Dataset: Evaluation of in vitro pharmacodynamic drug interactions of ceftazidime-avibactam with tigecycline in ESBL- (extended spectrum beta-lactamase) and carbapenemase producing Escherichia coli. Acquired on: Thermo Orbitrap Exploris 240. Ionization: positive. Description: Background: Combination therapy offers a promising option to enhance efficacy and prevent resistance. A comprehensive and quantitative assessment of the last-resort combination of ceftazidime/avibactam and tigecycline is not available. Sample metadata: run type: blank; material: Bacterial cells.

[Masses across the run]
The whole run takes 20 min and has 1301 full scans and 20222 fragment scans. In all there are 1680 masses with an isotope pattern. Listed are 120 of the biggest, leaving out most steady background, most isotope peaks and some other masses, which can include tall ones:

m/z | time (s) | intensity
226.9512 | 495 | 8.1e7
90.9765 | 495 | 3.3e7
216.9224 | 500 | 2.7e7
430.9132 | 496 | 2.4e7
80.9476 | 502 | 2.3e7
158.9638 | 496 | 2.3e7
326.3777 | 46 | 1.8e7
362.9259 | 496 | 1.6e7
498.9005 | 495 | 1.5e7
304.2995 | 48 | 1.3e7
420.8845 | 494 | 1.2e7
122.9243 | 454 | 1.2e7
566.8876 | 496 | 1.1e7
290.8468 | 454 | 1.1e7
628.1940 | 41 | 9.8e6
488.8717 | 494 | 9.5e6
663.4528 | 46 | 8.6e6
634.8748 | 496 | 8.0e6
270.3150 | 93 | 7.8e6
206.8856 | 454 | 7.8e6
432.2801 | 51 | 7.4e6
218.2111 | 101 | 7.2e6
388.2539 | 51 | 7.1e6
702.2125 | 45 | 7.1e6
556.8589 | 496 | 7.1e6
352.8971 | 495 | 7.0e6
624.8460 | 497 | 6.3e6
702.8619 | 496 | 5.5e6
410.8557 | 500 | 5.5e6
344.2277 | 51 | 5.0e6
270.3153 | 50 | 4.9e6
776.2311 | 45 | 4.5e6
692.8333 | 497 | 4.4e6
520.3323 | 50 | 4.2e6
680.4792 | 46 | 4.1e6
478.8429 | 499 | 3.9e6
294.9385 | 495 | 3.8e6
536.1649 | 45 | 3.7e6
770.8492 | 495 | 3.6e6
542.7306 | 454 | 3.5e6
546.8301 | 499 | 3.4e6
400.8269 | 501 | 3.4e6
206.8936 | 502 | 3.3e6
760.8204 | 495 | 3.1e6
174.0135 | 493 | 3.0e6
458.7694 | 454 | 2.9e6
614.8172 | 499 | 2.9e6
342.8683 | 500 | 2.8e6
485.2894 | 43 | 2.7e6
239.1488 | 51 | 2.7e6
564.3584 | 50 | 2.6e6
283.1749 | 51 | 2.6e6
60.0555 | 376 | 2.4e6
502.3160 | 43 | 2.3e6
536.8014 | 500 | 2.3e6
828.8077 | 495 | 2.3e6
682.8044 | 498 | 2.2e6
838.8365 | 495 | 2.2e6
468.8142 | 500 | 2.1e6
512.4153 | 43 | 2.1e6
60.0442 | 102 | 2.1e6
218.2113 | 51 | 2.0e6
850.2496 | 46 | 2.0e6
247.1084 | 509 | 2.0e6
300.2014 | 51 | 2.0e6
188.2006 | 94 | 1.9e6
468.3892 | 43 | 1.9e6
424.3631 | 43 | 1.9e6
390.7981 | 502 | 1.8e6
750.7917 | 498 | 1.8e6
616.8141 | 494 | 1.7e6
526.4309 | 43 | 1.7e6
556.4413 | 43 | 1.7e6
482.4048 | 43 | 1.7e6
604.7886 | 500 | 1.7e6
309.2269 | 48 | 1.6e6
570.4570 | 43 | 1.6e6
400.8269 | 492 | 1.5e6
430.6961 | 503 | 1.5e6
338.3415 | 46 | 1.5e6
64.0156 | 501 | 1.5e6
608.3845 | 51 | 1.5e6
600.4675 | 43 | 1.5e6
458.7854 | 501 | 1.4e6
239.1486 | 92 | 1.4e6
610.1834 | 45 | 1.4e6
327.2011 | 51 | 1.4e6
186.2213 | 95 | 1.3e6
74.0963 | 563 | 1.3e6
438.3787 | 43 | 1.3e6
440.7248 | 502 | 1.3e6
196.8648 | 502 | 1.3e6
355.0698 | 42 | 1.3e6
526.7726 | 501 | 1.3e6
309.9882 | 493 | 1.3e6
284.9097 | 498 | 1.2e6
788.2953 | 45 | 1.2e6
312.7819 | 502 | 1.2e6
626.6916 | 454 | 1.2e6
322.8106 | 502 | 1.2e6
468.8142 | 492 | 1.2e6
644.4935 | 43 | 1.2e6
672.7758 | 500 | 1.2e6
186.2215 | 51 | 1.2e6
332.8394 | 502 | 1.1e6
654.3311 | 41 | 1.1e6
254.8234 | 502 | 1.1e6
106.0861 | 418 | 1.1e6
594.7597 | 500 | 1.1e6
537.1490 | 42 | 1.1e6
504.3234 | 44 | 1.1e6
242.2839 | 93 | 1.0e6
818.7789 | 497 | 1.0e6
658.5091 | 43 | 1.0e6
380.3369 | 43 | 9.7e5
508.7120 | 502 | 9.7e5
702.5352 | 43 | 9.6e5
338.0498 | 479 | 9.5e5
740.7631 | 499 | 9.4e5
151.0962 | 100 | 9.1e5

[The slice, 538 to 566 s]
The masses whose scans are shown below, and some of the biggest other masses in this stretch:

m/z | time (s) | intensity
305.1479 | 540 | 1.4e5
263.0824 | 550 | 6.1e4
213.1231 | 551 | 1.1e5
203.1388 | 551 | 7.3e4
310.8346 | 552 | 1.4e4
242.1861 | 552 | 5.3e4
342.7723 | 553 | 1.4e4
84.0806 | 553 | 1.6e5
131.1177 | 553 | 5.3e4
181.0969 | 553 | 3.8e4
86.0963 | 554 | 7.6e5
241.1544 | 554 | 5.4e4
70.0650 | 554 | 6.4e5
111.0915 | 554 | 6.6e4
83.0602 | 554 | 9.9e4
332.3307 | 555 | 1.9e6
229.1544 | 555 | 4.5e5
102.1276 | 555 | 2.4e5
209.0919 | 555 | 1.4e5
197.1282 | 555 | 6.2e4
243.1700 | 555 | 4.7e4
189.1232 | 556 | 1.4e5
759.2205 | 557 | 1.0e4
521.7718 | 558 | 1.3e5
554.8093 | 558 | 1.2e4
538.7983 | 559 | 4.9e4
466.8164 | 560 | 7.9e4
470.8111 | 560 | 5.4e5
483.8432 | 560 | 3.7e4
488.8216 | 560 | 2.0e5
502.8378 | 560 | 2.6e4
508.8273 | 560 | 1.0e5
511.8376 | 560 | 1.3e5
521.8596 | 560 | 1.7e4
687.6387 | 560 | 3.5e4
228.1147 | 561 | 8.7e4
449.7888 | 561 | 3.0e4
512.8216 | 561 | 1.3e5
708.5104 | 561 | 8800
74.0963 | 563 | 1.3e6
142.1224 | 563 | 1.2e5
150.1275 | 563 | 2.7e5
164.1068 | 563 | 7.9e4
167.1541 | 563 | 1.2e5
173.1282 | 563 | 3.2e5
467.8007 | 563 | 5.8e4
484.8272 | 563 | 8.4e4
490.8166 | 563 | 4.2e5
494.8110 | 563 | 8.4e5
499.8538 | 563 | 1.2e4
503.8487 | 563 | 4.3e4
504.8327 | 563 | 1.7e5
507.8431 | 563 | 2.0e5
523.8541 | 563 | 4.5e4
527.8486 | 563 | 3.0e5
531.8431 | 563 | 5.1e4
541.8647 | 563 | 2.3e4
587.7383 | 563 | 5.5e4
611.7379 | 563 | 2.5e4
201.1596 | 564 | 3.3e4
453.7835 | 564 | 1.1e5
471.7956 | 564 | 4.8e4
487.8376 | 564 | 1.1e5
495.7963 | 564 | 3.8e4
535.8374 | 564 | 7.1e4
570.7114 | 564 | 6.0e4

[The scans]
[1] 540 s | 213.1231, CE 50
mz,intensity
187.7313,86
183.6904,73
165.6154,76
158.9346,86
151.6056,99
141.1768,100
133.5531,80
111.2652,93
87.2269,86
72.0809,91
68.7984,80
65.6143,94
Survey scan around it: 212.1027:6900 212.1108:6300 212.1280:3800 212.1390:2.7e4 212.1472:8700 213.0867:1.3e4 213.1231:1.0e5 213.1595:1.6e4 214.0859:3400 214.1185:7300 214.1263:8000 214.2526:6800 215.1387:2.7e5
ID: Composition C10H17N2O3+; not identified further. This scan alone may not settle the call. Much of the strong signal is not assigned to this ion.

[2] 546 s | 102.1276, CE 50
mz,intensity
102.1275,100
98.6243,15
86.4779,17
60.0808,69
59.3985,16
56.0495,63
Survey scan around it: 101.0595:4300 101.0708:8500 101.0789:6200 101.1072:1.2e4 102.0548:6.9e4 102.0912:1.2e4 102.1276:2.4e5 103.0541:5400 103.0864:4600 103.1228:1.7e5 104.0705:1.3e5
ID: Composition C6H16N+; not identified further. This scan alone may not settle the call.

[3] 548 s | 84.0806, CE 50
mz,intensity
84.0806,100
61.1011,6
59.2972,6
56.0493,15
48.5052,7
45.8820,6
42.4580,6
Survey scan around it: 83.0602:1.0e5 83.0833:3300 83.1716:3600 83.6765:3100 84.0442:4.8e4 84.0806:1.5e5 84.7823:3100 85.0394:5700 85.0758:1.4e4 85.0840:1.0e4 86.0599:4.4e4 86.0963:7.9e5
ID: Composition C5H10N+; not identified further. This scan alone may not settle the call.

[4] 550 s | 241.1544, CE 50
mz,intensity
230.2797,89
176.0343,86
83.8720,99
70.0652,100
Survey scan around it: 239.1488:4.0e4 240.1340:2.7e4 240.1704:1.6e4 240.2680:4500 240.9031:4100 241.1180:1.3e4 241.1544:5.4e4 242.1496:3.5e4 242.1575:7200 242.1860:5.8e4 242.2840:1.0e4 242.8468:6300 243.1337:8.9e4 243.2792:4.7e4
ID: Tentative composition C12H21N2O3+. Much of the strong signal is not assigned to this ion.

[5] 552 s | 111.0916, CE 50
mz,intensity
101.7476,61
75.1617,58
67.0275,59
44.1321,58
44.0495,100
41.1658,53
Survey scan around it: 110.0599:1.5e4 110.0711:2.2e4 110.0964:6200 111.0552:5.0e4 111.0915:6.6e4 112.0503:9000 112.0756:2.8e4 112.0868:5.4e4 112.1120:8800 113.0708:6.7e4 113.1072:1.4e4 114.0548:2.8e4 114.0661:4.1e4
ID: Composition C6H11N2+; not identified further. This scan alone may not settle the call. Much of the strong signal is not assigned to this ion.

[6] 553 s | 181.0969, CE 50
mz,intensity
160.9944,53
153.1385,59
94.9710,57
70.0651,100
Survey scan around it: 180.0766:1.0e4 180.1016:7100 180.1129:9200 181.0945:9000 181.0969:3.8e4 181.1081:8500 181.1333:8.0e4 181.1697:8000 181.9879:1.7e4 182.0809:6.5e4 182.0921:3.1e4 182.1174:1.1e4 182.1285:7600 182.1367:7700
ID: Composition C9H13N2O2+; not identified further. Much of the strong signal is not assigned to this ion. The spectrum may be mixed.

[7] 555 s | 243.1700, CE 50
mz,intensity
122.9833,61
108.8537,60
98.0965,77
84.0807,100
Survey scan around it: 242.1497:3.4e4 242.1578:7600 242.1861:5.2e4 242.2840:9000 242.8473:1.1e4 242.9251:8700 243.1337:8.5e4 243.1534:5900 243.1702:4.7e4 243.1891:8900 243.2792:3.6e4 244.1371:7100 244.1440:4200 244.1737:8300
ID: Tentative composition C12H23N2O3+. The spectrum may be mixed.
Peak assignments:
- 84.0807 C5H10N+
- 98.0965 C6H12N+

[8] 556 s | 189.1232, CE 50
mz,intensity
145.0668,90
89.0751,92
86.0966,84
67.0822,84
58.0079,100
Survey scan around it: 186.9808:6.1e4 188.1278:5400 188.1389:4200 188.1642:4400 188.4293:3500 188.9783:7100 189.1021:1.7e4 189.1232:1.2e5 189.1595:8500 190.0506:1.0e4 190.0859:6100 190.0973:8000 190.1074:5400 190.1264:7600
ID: Composition C8H17N2O3+; not identified further. This scan alone may not settle the call. Much of the strong signal is not assigned to this ion.

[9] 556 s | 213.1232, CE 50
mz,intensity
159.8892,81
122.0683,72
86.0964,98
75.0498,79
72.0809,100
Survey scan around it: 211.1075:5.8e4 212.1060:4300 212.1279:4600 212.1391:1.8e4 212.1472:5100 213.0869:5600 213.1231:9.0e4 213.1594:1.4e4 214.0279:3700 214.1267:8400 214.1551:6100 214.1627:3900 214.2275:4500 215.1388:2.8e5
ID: Composition C10H17N2O3+; not identified further. This scan alone may not settle the call.
Peak assignments:
- 72.0809 C4H10N+
- 86.0964 C5H12N+

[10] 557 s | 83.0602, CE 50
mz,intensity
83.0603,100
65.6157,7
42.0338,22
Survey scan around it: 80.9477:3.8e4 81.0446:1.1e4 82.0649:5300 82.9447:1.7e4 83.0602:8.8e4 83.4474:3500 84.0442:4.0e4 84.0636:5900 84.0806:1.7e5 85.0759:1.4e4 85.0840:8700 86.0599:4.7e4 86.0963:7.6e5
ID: Composition C4H7N2+; not identified further. This scan alone may not settle the call.
Peak assignments:
- 42.0338 C2H4N+
- 83.0603 C4H7N2+ precursor

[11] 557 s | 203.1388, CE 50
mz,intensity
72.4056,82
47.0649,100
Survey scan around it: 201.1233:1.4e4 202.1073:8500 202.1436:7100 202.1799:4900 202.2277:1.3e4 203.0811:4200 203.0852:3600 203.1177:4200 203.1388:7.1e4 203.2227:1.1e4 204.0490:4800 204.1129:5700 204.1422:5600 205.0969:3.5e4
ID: Composition C9H19N2O3+; not identified further. This scan alone may not settle the call. Much of the strong signal is not assigned to this ion.

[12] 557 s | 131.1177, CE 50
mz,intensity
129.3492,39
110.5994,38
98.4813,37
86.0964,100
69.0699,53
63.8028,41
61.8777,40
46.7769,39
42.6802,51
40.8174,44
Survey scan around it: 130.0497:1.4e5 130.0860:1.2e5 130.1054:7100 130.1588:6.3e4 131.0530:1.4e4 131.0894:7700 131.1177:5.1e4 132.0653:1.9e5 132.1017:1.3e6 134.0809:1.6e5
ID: Tentatively isoleucinamide, CCC(C)C(N)C(N)=O or a related isomer (C6H14N2O, [M+H]+). Much of the strong signal is not assigned to this ion.

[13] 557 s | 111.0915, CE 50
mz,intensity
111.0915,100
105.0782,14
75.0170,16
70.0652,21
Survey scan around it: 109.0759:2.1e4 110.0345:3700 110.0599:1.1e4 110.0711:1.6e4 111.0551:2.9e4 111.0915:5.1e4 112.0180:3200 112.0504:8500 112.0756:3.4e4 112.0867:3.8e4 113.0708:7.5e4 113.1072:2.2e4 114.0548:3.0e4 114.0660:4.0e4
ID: Composition C6H11N2+; not identified further.

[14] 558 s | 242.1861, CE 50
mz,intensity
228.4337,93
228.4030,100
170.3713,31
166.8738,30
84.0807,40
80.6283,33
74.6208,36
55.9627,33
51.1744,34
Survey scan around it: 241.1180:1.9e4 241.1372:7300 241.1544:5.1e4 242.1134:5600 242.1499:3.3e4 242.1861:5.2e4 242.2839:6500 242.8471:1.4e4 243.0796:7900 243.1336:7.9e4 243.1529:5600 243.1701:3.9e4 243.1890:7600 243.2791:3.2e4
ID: Composition C12H24N3O2+; not identified further. This scan alone may not settle the call. Much of the strong signal is not assigned to this ion.

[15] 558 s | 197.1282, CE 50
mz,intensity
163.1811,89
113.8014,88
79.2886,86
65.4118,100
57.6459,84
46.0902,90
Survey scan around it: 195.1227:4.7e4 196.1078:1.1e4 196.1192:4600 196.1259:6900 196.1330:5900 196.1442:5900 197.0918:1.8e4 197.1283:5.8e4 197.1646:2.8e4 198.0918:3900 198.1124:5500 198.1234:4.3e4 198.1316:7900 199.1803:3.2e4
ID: Composition C10H17N2O2+; not identified further. This scan alone may not settle the call. Much of the strong signal is not assigned to this ion.

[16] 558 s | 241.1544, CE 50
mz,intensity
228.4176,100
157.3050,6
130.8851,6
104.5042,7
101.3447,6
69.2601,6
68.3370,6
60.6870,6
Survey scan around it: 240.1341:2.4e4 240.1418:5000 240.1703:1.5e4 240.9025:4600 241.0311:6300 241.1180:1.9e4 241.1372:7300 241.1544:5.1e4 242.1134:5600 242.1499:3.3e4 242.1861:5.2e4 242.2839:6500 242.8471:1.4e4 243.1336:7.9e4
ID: Composition C12H21N2O3+; not identified further. This scan alone may not settle the call. Much of the strong signal is not assigned to this ion.

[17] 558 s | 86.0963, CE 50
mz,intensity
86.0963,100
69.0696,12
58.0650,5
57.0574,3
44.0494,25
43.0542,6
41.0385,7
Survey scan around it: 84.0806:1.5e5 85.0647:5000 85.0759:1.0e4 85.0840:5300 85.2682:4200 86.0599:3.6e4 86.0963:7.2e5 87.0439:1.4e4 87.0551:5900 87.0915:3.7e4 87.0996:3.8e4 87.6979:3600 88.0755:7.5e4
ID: Composition C5H12N+; not identified further.
Peak assignments:
- 41.0385 C3H5+
- 43.0542 C3H7+
- 44.0494 C2H6N+
- 58.0650 C3H8N+
- 69.0696 C5H9+
- 86.0963 C5H12N+ precursor

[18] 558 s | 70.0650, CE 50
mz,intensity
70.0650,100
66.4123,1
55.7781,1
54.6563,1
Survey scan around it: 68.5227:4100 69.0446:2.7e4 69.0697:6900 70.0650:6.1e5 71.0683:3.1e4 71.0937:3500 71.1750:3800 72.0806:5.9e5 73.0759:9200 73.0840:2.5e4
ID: Composition C4H8N+; not identified further. This scan alone may not settle the call.

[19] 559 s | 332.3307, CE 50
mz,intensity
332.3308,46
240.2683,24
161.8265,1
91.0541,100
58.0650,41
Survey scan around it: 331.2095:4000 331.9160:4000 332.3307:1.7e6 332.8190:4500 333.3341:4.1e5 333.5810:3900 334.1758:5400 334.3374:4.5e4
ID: [M]+ of C23H42N: Benzyl-dimethyl-tetradecylammonium, CCCCCCCCCCCCCC[N+](C)(C)Cc1ccccc1, or an isomer much like it. Likely class: Benzene and substituted derivatives.
Peak assignments:
- 58.0650 C3H8N+
- 91.0541 C7H7+
- 240.2683 C16H34N+
- 332.3308 C23H42N+ precursor

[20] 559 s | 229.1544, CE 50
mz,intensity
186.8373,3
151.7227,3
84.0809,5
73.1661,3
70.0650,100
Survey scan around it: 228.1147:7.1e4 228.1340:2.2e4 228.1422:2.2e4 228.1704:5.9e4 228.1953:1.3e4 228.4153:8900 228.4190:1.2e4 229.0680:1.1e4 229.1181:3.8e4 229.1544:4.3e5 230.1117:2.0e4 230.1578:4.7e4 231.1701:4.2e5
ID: Tentative composition C11H21N2O3+.
Peak assignments:
- 70.0650 C4H8N+
- 84.0809 C5H10N+

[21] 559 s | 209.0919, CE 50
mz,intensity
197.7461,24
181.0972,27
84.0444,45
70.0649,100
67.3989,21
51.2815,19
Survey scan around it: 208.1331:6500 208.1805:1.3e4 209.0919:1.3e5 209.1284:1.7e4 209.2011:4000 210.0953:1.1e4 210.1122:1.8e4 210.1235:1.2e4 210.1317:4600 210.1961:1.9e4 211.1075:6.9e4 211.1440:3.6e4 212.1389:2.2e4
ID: Composition C10H13N2O3+; not identified further. Likely class: Carboxylic acids and derivatives.
Peak assignments:
- 70.0649 C4H8N+
- 84.0444 C4H6NO+
- 181.0972 C9H13N2O2+
Possible structures (probability):
- 0.21 1,7-diazatricyclo[7.3.0.03,7]dodecane-2,6,8-trione, O=C1C2CCC(=O)N2C(=O)C2CCCN12 as [M+H]+
- 0.10 Cyclo(Pro-Glu), O=C(O)CCC1NC(=O)C2CCCN2C1=O as [M+H-H2O]+
- 0.06 PyroGlu-Pro, O=C1CCC(C(=O)N2CCCC2C(=O)O)N1 as [M+H-H2O]+
- 0.63 none of these

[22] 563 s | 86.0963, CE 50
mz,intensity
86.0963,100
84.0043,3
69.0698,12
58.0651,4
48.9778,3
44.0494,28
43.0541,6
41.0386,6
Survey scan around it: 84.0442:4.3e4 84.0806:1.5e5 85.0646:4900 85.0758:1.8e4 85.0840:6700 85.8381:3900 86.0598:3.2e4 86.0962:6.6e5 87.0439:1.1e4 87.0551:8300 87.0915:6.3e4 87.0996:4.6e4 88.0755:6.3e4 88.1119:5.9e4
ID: Composition C5H12N+; not identified further.
Peak assignments:
- 41.0386 C3H5+
- 43.0541 C3H7+
- 44.0494 C2H6N+
- 58.0651 C3H8N+
- 69.0698 C5H9+
- 86.0963 C5H12N+ precursor

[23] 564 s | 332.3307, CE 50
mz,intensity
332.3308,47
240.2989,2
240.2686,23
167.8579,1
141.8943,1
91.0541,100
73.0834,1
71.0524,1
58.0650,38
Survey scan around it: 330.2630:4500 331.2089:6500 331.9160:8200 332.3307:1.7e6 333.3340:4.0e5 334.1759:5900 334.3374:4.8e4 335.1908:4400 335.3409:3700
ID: Composition C23H42N+; not identified further. Likely class: Benzene and substituted derivatives.
Peak assignments:
- 58.0650 C3H8N+
- 91.0541 C7H7+
- 240.2686 C16H34N+
- 332.3308 C23H42N+ precursor

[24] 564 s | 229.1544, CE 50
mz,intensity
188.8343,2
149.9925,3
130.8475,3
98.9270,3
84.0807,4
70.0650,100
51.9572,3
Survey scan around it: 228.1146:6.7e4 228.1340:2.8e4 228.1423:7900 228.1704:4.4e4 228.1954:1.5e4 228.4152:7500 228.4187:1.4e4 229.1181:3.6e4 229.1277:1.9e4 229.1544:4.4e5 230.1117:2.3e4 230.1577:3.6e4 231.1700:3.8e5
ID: Composition C11H21N2O3+; not identified further.
Peak assignments:
- 70.0650 C4H8N+
- 84.0807 C5H10N+

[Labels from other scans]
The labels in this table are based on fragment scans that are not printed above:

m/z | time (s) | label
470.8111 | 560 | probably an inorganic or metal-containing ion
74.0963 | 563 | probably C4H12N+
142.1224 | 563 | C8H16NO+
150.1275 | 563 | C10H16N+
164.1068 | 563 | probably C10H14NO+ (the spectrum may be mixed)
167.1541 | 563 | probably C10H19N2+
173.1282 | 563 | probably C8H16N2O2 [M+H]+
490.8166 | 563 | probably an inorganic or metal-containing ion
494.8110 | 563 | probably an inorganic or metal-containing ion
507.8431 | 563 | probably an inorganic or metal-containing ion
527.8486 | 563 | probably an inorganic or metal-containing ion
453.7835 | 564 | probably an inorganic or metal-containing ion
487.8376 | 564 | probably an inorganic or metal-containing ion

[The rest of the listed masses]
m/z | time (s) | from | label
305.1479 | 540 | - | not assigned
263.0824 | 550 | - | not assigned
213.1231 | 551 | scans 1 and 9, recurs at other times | probably C10H17N2O3+ (the spectrum may be mixed) (perhaps background, or a peak's tail)
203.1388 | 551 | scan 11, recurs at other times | probably C9H19N2O3+ (the spectrum may be mixed) (perhaps background, or a peak's tail)
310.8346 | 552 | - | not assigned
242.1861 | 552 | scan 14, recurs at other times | probably C12H24N3O2+ (the spectrum may be mixed) (perhaps background, or a peak's tail)
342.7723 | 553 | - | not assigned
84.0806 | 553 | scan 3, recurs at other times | probably C5H10N+ (perhaps background, or a peak's tail)
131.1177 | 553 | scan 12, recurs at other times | tentatively isoleucinamide or an isomer, C6H14N2O [M+H]+ (the spectrum may be mixed) (perhaps background, or a peak's tail)
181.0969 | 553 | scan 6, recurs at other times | probably C9H13N2O2+ (the spectrum may be mixed) (perhaps background, or a peak's tail)
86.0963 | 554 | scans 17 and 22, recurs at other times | C5H12N+ (perhaps background, or a peak's tail)
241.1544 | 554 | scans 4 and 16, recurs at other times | tentatively C12H21N2O3+ (the spectrum may be mixed) (perhaps background, or a peak's tail)
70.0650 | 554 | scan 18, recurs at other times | probably C4H8N+ (perhaps background, or a peak's tail)
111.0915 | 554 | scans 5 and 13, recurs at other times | probably C6H11N2+ (the spectrum may be mixed) (perhaps background, or a peak's tail)
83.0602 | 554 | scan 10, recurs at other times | probably C4H7N2+ (perhaps background, or a peak's tail)
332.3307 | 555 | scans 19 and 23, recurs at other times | Benzyl-dimethyl-tetradecylammonium or an isomer, C23H42N [M]+, usually a lab contaminant (perhaps background, or a peak's tail)
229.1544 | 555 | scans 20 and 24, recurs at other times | tentatively C11H21N2O3+ (perhaps background, or a peak's tail)
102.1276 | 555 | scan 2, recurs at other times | probably C6H16N+ (perhaps background, or a peak's tail)
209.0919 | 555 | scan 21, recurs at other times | C10H13N2O3+ (perhaps background, or a peak's tail)
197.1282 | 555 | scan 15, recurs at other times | probably C10H17N2O2+ (the spectrum may be mixed) (perhaps background, or a peak's tail)
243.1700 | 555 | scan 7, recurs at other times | tentatively C12H23N2O3+ (the spectrum may be mixed) (perhaps background, or a peak's tail)
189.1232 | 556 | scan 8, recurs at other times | probably C8H17N2O3+ (the spectrum may be mixed) (perhaps background, or a peak's tail)
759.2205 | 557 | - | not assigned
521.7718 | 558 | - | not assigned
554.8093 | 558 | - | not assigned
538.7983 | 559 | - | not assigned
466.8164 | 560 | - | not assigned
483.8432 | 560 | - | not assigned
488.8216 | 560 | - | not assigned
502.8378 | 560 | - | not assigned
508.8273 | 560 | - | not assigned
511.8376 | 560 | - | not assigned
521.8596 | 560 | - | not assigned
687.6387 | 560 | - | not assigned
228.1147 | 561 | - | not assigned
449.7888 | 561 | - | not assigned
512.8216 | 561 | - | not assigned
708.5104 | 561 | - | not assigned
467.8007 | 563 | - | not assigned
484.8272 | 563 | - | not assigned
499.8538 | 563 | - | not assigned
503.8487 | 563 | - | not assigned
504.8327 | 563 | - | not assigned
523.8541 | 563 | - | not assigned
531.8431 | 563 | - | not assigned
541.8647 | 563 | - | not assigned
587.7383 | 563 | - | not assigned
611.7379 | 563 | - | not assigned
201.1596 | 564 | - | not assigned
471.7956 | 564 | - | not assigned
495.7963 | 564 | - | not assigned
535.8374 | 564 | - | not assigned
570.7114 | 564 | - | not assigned